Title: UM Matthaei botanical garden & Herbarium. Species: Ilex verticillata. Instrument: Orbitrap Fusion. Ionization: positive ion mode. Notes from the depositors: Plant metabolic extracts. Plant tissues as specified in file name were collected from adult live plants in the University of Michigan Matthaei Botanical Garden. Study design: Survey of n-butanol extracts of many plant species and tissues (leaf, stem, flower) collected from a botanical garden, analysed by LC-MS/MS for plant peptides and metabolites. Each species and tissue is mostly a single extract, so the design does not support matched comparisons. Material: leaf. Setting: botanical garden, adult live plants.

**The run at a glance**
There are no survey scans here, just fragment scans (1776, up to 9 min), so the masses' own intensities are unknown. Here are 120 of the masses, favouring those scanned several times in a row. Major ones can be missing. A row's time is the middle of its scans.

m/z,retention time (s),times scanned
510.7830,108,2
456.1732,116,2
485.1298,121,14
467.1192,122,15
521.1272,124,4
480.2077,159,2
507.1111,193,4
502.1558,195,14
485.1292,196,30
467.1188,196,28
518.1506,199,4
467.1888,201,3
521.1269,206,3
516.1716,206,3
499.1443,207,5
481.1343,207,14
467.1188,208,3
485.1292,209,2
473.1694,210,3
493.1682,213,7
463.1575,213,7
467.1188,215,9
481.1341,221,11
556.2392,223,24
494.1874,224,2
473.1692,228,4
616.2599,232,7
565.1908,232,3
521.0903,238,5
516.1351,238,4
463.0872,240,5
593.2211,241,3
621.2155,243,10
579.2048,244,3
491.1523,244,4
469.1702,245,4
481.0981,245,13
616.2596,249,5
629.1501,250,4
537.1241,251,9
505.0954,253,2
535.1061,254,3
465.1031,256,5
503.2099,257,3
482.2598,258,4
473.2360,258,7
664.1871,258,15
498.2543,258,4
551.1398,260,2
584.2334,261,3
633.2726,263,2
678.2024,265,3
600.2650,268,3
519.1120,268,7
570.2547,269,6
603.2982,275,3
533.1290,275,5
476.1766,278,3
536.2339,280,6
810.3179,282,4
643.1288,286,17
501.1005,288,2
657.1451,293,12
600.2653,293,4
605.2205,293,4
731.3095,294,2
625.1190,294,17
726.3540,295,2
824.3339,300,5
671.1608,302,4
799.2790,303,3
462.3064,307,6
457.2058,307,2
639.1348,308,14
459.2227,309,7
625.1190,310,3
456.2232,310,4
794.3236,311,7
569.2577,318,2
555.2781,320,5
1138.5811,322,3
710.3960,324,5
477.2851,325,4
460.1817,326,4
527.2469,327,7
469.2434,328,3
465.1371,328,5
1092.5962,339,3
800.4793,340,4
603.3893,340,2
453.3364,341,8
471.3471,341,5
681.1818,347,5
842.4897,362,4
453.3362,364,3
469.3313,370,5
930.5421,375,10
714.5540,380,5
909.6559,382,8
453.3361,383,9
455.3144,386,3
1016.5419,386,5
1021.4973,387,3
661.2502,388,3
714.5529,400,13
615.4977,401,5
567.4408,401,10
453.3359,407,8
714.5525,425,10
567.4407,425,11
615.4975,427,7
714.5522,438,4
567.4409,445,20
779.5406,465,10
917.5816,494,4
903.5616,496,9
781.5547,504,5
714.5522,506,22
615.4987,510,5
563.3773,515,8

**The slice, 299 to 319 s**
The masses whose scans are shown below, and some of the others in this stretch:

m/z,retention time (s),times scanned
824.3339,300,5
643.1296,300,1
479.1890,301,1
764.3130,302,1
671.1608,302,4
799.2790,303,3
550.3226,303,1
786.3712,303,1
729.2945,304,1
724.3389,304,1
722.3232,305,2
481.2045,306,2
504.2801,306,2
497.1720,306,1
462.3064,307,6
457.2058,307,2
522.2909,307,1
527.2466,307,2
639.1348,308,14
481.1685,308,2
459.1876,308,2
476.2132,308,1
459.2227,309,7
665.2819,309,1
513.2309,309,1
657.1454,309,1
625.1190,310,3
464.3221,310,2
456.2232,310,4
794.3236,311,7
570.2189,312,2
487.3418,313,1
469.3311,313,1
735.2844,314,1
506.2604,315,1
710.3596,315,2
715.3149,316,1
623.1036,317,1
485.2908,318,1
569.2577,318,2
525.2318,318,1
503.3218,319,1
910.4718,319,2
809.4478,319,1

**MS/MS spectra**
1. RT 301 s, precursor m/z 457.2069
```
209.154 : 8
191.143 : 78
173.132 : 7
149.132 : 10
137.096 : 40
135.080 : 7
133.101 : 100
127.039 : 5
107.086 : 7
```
Ion formula C22H33O10+; adduct and structure open. Likely class: Fatty Acyls.
Fragment ions:
- 107.086 = C8H11+
- 127.039 = C6H7O3+
- 133.101 = C10H13+
- 135.080 = C9H11O+
- 137.096 = C9H13O+
- 149.132 = C11H17+
- 173.132 = C13H17+
- 191.143 = C13H19O+
- 209.154 = C13H21O2+

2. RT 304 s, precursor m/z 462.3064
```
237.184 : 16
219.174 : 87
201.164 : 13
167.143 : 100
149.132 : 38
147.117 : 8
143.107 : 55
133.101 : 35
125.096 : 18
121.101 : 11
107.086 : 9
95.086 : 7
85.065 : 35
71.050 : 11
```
Ion C23H44NO8+, likely [M+NH4]+ of C23H40O8; structure open.
Fragment ions:
- 71.050 = C4H7O+
- 85.065 = C5H9O+
- 95.086 = C7H11+
- 107.086 = C8H11+
- 121.101 = C9H13+
- 125.096 = C8H13O+
- 133.101 = C10H13+
- 143.107 = C8H15O2+
- 147.117 = C11H15+
- 149.132 = C11H17+
- 167.143 = C11H19O+
- 201.164 = C15H21+
- 219.174 = C15H23O+
- 237.184 = C15H25O2+

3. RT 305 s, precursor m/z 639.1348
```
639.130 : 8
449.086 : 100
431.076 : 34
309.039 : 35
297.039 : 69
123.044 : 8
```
Ion C31H27O15+, likely [M+H]+ of C31H26O15; structure open.
Fragment ions:
- 123.044 = C7H7O2+
- 297.039 = C16H9O6+
- 309.039 = C17H9O6+
- 431.076 = C24H15O8+
- 449.086 = C24H17O9+ (C7H10O6 lost)
- 639.130 = C31H27O15+ (precursor)

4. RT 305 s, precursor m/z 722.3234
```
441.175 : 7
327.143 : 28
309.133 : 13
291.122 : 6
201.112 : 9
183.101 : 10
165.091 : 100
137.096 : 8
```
Ion C32H52NO17+, likely [M+NH4]+ of C32H48O17; structure open.
Fragment ions:
- 137.096 = C9H13O+
- 165.091 = C10H13O2+
- 183.101 = C10H15O3+
- 201.112 = C10H17O4+
- 291.122 = C16H19O5+
- 309.133 = C16H21O6+
- 327.143 = C16H23O7+
- 441.175 = C21H29O10+

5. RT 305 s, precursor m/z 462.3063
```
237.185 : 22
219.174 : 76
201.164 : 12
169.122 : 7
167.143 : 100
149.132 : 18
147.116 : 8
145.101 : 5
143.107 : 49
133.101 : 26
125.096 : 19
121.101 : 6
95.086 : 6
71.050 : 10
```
Ion C23H44NO8+, likely [M+NH4]+ of C23H40O8; structure open.
Fragment ions:
- 71.050 = C4H7O+
- 95.086 = C7H11+
- 121.101 = C9H13+
- 125.096 = C8H13O+
- 133.101 = C10H13+
- 143.107 = C8H15O2+
- 145.101 = C11H13+
- 147.116 = C11H15+
- 149.132 = C11H17+
- 167.143 = C11H19O+
- 169.122 = C10H17O2+
- 201.164 = C15H21+
- 219.174 = C15H23O+
- 237.185 = C15H25O2+

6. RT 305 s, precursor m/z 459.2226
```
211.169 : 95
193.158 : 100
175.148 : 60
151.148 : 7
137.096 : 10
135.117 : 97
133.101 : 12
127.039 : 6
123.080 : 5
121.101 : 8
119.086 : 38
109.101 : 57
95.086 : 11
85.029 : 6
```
Tentatively CC1=CC(=O)CC(C)(C)C1CCC(C)OC1OC(COC(=O)CC(=O)O)C(O)C(O)C1O or a related isomer (C22H34O10, [M+H]+). Likely class: Fatty Acyls.
Fragment ions:
- 85.029 = C4H5O2+
- 95.086 = C7H11+
- 109.101 = C8H13+
- 119.086 = C9H11+
- 121.101 = C9H13+
- 123.080 = C8H11O+
- 127.039 = C6H7O3+
- 133.101 = C10H13+
- 135.117 = C10H15+
- 137.096 = C9H13O+
- 151.148 = C11H19+
- 175.148 = C13H19+
- 193.158 = C13H21O+
- 211.169 = C13H23O2+

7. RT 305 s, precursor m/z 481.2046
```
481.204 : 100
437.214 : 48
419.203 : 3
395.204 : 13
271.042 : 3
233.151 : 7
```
Elutes with scan 6, and the two masses fit one molecule, C22H34O10, as [M+H]+ there and [M+Na]+ here. That would make the ion C22H34NaO10+.
Fragment ions:
- 233.151 = C13H22NaO2+
- 271.042 = C9H12NaO8+
- 395.204 = C19H32NaO7+ (C3H2O3 lost)
- 419.203 = C21H32NaO7+ (CH2O3 lost)
- 437.214 = C21H34NaO8+ (CO2 lost)
- 481.204 = C22H34NaO10+ (precursor)
Candidates for C22H34O10 [M+Na]+, with the chance of each:
- CC1=CC(=O)CC(C)(C)C1CCC(C)OC1OC(COC(=O)CC(=O)O)C(O)C(O)C1O (35%)
- other (65%)

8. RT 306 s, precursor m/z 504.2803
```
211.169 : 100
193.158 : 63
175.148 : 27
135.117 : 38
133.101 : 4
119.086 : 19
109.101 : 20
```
Ion C24H42NO10+, likely [M+NH4]+ of C24H38O10; structure open. Likely class: Fatty Acyls.
Fragment ions:
- 109.101 = C8H13+
- 119.086 = C9H11+
- 133.101 = C10H13+
- 135.117 = C10H15+
- 175.148 = C13H19+
- 193.158 = C13H21O+
- 211.169 = C13H23O2+

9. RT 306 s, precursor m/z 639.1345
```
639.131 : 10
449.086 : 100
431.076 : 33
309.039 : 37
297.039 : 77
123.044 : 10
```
Ion C31H27O15+, likely [M+H]+ of C31H26O15; structure open.
Fragment ions:
- 123.044 = C7H7O2+
- 297.039 = C16H9O6+
- 309.039 = C17H9O6+
- 431.076 = C24H15O8+
- 449.086 = C24H17O9+ (C7H10O6 lost)
- 639.131 = C31H27O15+ (precursor)

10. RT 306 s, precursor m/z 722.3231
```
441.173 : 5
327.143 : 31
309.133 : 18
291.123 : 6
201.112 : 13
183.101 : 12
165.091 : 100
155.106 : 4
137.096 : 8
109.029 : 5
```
Ion C32H52NO17+, likely [M+NH4]+ of C32H48O17; structure open.
Fragment ions:
- 109.029 = C6H5O2+
- 137.096 = C9H13O+
- 155.106 = C9H15O2+
- 165.091 = C10H13O2+
- 183.101 = C10H15O3+
- 201.112 = C10H17O4+
- 291.123 = C16H19O5+
- 309.133 = C16H21O6+
- 327.143 = C16H23O7+

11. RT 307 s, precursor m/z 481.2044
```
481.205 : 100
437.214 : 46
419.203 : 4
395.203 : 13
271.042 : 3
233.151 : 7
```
Appears at about the same time as scan 6, and the two masses fit one molecule, C22H34O10, as [M+H]+ there and [M+Na]+ here. That would make the ion C22H34NaO10+.
Fragment ions:
- 233.151 = C13H22NaO2+
- 271.042 = C9H12NaO8+
- 395.203 = C19H32NaO7+ (C3H2O3 lost)
- 419.203 = C21H32NaO7+ (CH2O3 lost)
- 437.214 = C21H34NaO8+ (CO2 lost)
- 481.205 = C22H34NaO10+ (precursor)
Candidates for C22H34O10 [M+Na]+, with the chance of each:
- CC1=CC(=O)CC(C)(C)C1CCC(C)OC1OC(COC(=O)CC(=O)O)C(O)C(O)C1O (35%)
- other (65%)

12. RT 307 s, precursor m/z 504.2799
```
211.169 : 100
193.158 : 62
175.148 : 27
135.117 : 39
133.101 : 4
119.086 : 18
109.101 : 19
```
Ion C24H42NO10+, likely [M+NH4]+ of C24H38O10; structure open. Likely class: Fatty Acyls.
Fragment ions:
- 109.101 = C8H13+
- 119.086 = C9H11+
- 133.101 = C10H13+
- 135.117 = C10H15+
- 175.148 = C13H19+
- 193.158 = C13H21O+
- 211.169 = C13H23O2+

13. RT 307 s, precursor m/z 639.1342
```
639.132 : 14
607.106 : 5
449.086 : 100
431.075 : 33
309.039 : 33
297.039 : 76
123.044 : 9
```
Ion C31H27O15+, likely [M+H]+ of C31H26O15; structure open.
Fragment ions:
- 123.044 = C7H7O2+
- 297.039 = C16H9O6+
- 309.039 = C17H9O6+
- 431.075 = C24H15O8+
- 449.086 = C24H17O9+ (C7H10O6 lost)
- 607.106 = C30H23O14+ (CH4O lost)
- 639.132 = C31H27O15+ (precursor)

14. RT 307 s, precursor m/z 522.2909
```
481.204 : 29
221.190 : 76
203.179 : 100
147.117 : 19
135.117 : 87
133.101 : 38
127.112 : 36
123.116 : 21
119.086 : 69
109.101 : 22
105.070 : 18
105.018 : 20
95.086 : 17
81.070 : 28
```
Ion C24H44NO11+, likely [M+NH4]+ of C24H40O11; structure open.
Fragment ions:
- 81.070 = C6H9+
- 95.086 = C7H11+
- 105.018 = C3H5O4+
- 105.070 = C8H9+
- 109.101 = C8H13+
- 119.086 = C9H11+
- 123.116 = C9H15+
- 127.112 = C8H15O+
- 133.101 = C10H13+
- 135.117 = C10H15+
- 147.117 = C11H15+
- 203.179 = C15H23+
- 221.190 = C15H25O+

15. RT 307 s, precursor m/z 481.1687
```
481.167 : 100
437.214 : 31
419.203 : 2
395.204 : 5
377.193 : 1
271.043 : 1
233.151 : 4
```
Ion formula C21H30NaO11+; adduct and structure open. This scan alone may not settle the call.

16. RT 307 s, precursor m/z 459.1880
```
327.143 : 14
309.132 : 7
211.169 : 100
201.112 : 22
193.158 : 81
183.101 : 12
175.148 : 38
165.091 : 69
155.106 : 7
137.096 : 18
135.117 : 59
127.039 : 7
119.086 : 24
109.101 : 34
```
Tentative composition C21H31O11+. This ion alone may not settle the call.
Fragment ions:
- 109.101 = C8H13+
- 119.086 = C9H11+
- 127.039 = C6H7O3+
- 135.117 = C10H15+
- 137.096 = C9H13O+
- 155.106 = C9H15O2+
- 165.091 = C10H13O2+
- 175.148 = C13H19+
- 183.101 = C10H15O3+
- 193.158 = C13H21O+
- 201.112 = C10H17O4+
- 211.169 = C13H23O2+
- 309.132 = C16H21O6+ (C5H10O5 lost)
- 327.143 = C16H23O7+ (C5H8O4 lost)

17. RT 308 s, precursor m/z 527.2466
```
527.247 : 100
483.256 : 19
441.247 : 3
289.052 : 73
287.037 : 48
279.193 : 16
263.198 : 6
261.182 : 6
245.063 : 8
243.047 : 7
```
Appears at about the same time as scan 14, and the two masses fit one molecule, C24H40O11, as [M+NH4]+ there and [M+Na]+ here. That would make the ion C24H40NaO11+.
Fragment ions:
- 243.047 = C8H12NaO7+
- 245.063 = C8H14NaO7+
- 261.182 = C15H26NaO2+
- 263.198 = C15H28NaO2+
- 279.193 = C15H28NaO3+
- 287.037 = C9H12NaO9+
- 289.052 = C9H14NaO9+
- 441.247 = C21H38NaO8+ (C3H2O3 lost)
- 483.256 = C23H40NaO9+ (CO2 lost)
- 527.247 = C24H40NaO11+ (precursor)

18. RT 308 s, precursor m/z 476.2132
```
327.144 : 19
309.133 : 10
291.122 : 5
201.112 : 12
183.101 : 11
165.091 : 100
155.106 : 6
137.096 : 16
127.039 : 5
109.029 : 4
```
Ion C21H34NO11+, likely [M+NH4]+ of C21H30O11; structure open.
Fragment ions:
- 109.029 = C6H5O2+
- 127.039 = C6H7O3+
- 137.096 = C9H13O+
- 155.106 = C9H15O2+
- 165.091 = C10H13O2+
- 183.101 = C10H15O3+
- 201.112 = C10H17O4+
- 309.133 = C16H21O6+ (C5H13NO5 lost)
- 327.144 = C16H23O7+ (C5H11NO4 lost)
Candidates for C21H30O11 [M+NH4]+, with the chance of each:
- Gein, C=CCc1ccc(OC2OC(COC3OCC(O)C(O)C3O)C(O)C(O)C2O)c(OC)c1 (9%)
- CC=Cc1ccc(OC2OC(COC3OCC(O)C(O)C3O)C(O)C(O)C2O)c(OC)c1 (3%)
- other (88%)

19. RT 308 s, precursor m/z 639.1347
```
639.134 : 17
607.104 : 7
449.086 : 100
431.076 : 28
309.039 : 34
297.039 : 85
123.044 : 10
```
Ion C31H27O15+, likely [M+H]+ of C31H26O15; structure open.
Fragment ions:
- 123.044 = C7H7O2+
- 297.039 = C16H9O6+
- 309.039 = C17H9O6+
- 431.076 = C24H15O8+
- 449.086 = C24H17O9+ (C7H10O6 lost)
- 639.134 = C31H27O15+ (precursor)

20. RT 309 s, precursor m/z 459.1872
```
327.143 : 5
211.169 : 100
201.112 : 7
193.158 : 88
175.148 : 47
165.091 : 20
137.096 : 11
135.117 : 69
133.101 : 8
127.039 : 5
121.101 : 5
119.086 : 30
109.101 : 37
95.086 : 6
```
Tentative composition C21H31O11+. This ion alone may not settle the call.
Fragment ions:
- 95.086 = C7H11+
- 109.101 = C8H13+
- 119.086 = C9H11+
- 121.101 = C9H13+
- 127.039 = C6H7O3+
- 133.101 = C10H13+
- 135.117 = C10H15+
- 137.096 = C9H13O+
- 165.091 = C10H13O2+
- 175.148 = C13H19+
- 193.158 = C13H21O+
- 201.112 = C10H17O4+
- 211.169 = C13H23O2+
- 327.143 = C16H23O7+ (C5H8O4 lost)

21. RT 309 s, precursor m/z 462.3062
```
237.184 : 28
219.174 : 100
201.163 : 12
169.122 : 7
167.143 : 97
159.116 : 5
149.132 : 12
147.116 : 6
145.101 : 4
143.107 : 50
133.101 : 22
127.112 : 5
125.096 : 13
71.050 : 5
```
Ion C23H44NO8+, likely [M+NH4]+ of C23H40O8; structure open.
Fragment ions:
- 71.050 = C4H7O+
- 125.096 = C8H13O+
- 127.112 = C8H15O+
- 133.101 = C10H13+
- 143.107 = C8H15O2+
- 145.101 = C11H13+
- 147.116 = C11H15+
- 149.132 = C11H17+
- 159.116 = C12H15+
- 167.143 = C11H19O+
- 169.122 = C10H17O2+
- 201.163 = C15H21+
- 219.174 = C15H23O+
- 237.184 = C15H25O2+

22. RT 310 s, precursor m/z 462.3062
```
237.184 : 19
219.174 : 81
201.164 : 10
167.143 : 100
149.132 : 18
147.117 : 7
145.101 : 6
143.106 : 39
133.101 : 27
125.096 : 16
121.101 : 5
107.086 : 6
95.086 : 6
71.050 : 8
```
Ion C23H44NO8+, likely [M+NH4]+ of C23H40O8; structure open.
Fragment ions:
- 71.050 = C4H7O+
- 95.086 = C7H11+
- 107.086 = C8H11+
- 121.101 = C9H13+
- 125.096 = C8H13O+
- 133.101 = C10H13+
- 143.106 = C8H15O2+
- 145.101 = C11H13+
- 147.117 = C11H15+
- 149.132 = C11H17+
- 167.143 = C11H19O+
- 201.164 = C15H21+
- 219.174 = C15H23O+
- 237.184 = C15H25O2+

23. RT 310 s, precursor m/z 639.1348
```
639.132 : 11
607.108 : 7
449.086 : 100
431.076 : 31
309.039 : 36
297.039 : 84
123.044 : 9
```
Ion C31H27O15+, likely [M+H]+ of C31H26O15; structure open.
Fragment ions:
- 123.044 = C7H7O2+
- 297.039 = C16H9O6+
- 309.039 = C17H9O6+
- 431.076 = C24H15O8+
- 449.086 = C24H17O9+ (C7H10O6 lost)
- 607.108 = C30H23O14+ (CH4O lost)
- 639.132 = C31H27O15+ (precursor)

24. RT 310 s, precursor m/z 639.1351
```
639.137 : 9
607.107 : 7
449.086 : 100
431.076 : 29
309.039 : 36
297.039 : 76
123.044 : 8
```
Ion C31H27O15+, likely [M+H]+ of C31H26O15; structure open.
Fragment ions:
- 123.044 = C7H7O2+
- 297.039 = C16H9O6+
- 309.039 = C17H9O6+
- 431.076 = C24H15O8+
- 449.086 = C24H17O9+ (C7H10O6 lost)
- 607.107 = C30H23O14+ (CH4O lost)
- 639.137 = C31H27O15+ (precursor)

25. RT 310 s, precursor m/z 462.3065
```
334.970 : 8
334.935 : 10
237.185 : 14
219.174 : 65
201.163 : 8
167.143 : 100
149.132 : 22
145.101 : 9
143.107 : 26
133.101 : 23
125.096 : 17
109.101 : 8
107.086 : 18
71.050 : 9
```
Ion C23H44NO8+, likely [M+NH4]+ of C23H40O8; structure open.
Fragment ions:
- 71.050 = C4H7O+
- 107.086 = C8H11+
- 109.101 = C8H13+
- 125.096 = C8H13O+
- 133.101 = C10H13+
- 143.107 = C8H15O2+
- 145.101 = C11H13+
- 149.132 = C11H17+
- 167.143 = C11H19O+
- 219.174 = C15H23O+
- 237.185 = C15H25O2+

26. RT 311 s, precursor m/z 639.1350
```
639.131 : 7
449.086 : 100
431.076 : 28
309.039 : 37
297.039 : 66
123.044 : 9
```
Ion C31H27O15+, likely [M+H]+ of C31H26O15; structure open.
Fragment ions:
- 123.044 = C7H7O2+
- 297.039 = C16H9O6+
- 309.039 = C17H9O6+
- 431.076 = C24H15O8+
- 449.086 = C24H17O9+ (C7H10O6 lost)
- 639.131 = C31H27O15+ (precursor)

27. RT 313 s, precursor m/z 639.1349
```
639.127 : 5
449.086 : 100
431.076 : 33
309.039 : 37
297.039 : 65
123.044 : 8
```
Ion C31H27O15+, likely [M+H]+ of C31H26O15; structure open.
Fragment ions:
- 123.044 = C7H7O2+
- 297.039 = C16H9O6+
- 309.039 = C17H9O6+
- 431.076 = C24H15O8+
- 449.086 = C24H17O9+ (C7H10O6 lost)

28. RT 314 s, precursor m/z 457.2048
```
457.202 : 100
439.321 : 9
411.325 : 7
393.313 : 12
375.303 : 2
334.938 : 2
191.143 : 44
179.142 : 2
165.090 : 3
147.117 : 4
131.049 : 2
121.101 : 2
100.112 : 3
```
Small ions: 147.117 C11H15+, 100.112 C6H14N+. No confident formula. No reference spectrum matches.

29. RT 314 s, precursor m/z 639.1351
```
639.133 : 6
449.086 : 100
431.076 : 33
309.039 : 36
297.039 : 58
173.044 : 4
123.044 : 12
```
Ion C31H27O15+, likely [M+H]+ of C31H26O15; structure open.
Fragment ions:
- 123.044 = C7H7O2+
- 173.044 = C7H9O5+
- 297.039 = C16H9O6+
- 309.039 = C17H9O6+
- 431.076 = C24H15O8+
- 449.086 = C24H17O9+ (C7H10O6 lost)
- 639.133 = C31H27O15+ (precursor)

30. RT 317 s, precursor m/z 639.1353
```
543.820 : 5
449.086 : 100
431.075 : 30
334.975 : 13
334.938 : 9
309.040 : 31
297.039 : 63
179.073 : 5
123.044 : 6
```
Ion C31H27O15+, likely [M+H]+ of C31H26O15; structure open.
Fragment ions:
- 123.044 = C7H7O2+
- 297.039 = C16H9O6+
- 309.040 = C17H9O6+
- 431.075 = C24H15O8+
- 449.086 = C24H17O9+ (C7H10O6 lost)

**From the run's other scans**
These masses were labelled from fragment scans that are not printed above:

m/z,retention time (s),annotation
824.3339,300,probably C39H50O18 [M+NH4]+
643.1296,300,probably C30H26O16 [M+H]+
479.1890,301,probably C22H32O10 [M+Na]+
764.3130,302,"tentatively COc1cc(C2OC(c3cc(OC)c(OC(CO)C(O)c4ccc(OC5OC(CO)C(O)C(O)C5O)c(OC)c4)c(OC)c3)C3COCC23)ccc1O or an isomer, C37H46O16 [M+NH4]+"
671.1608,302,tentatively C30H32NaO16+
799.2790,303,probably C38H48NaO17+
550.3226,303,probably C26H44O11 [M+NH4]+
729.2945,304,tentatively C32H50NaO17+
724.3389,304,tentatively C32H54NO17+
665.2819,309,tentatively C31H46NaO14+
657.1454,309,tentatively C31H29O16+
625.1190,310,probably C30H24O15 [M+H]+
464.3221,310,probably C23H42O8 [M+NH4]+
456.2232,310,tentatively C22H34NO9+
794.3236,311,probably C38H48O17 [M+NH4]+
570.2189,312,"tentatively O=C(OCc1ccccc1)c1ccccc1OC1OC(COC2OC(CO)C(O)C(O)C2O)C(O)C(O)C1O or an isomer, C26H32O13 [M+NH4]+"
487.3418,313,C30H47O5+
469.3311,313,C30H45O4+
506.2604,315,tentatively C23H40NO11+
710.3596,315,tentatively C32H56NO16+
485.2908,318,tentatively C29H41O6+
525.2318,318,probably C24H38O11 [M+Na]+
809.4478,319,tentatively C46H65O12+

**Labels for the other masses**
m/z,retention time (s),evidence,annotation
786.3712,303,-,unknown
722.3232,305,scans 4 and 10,probably C32H48O17 [M+NH4]+
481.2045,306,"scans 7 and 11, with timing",probably [M+Na]+ of the molecule that gives 459.2227 (C22H34O10)
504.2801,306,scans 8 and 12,probably C24H38O10 [M+NH4]+
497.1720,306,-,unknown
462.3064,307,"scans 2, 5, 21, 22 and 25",probably C23H40O8 [M+NH4]+
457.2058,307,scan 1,C22H33O10+
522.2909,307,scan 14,probably C24H40O11 [M+NH4]+
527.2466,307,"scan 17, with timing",probably [M+Na]+ of the molecule that gives 522.2909 (C24H40O11)
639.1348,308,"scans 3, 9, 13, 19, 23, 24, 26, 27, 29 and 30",probably C31H26O15 [M+H]+
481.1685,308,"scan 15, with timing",probably [M+Na]+ of the molecule that gives 476.2132 (C21H30O11)
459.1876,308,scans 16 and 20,tentatively C21H31O11+
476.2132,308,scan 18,probably C21H30O11 [M+NH4]+
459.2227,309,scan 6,"tentatively CC1=CC(=O)CC(C)(C)C1CCC(C)OC1OC(COC(=O)CC(=O)O)C(O)C(O)C1O or an isomer, C22H34O10 [M+H]+"
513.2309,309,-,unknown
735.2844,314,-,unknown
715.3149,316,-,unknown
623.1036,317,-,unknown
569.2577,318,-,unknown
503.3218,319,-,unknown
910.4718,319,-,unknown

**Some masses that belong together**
- At 307 s, 2 masses probably come from one molecule, C24H40O11: 522.2909 [M+NH4]+ and 527.2466 [M+Na]+.
- At 308 s, 2 masses probably come from one molecule, C21H30O11: 476.2132 [M+NH4]+ and 481.1685 [M+Na]+.
- At 309 s, 2 masses probably come from one molecule, tentatively CC1=CC(=O)CC(C)(C)C1CCC(C)OC1OC(COC(=O)CC(=O)O)C(O)C(O)C1O or an isomer (C22H34O10): 459.2227 [M+H]+ and 481.2045 [M+Na]+.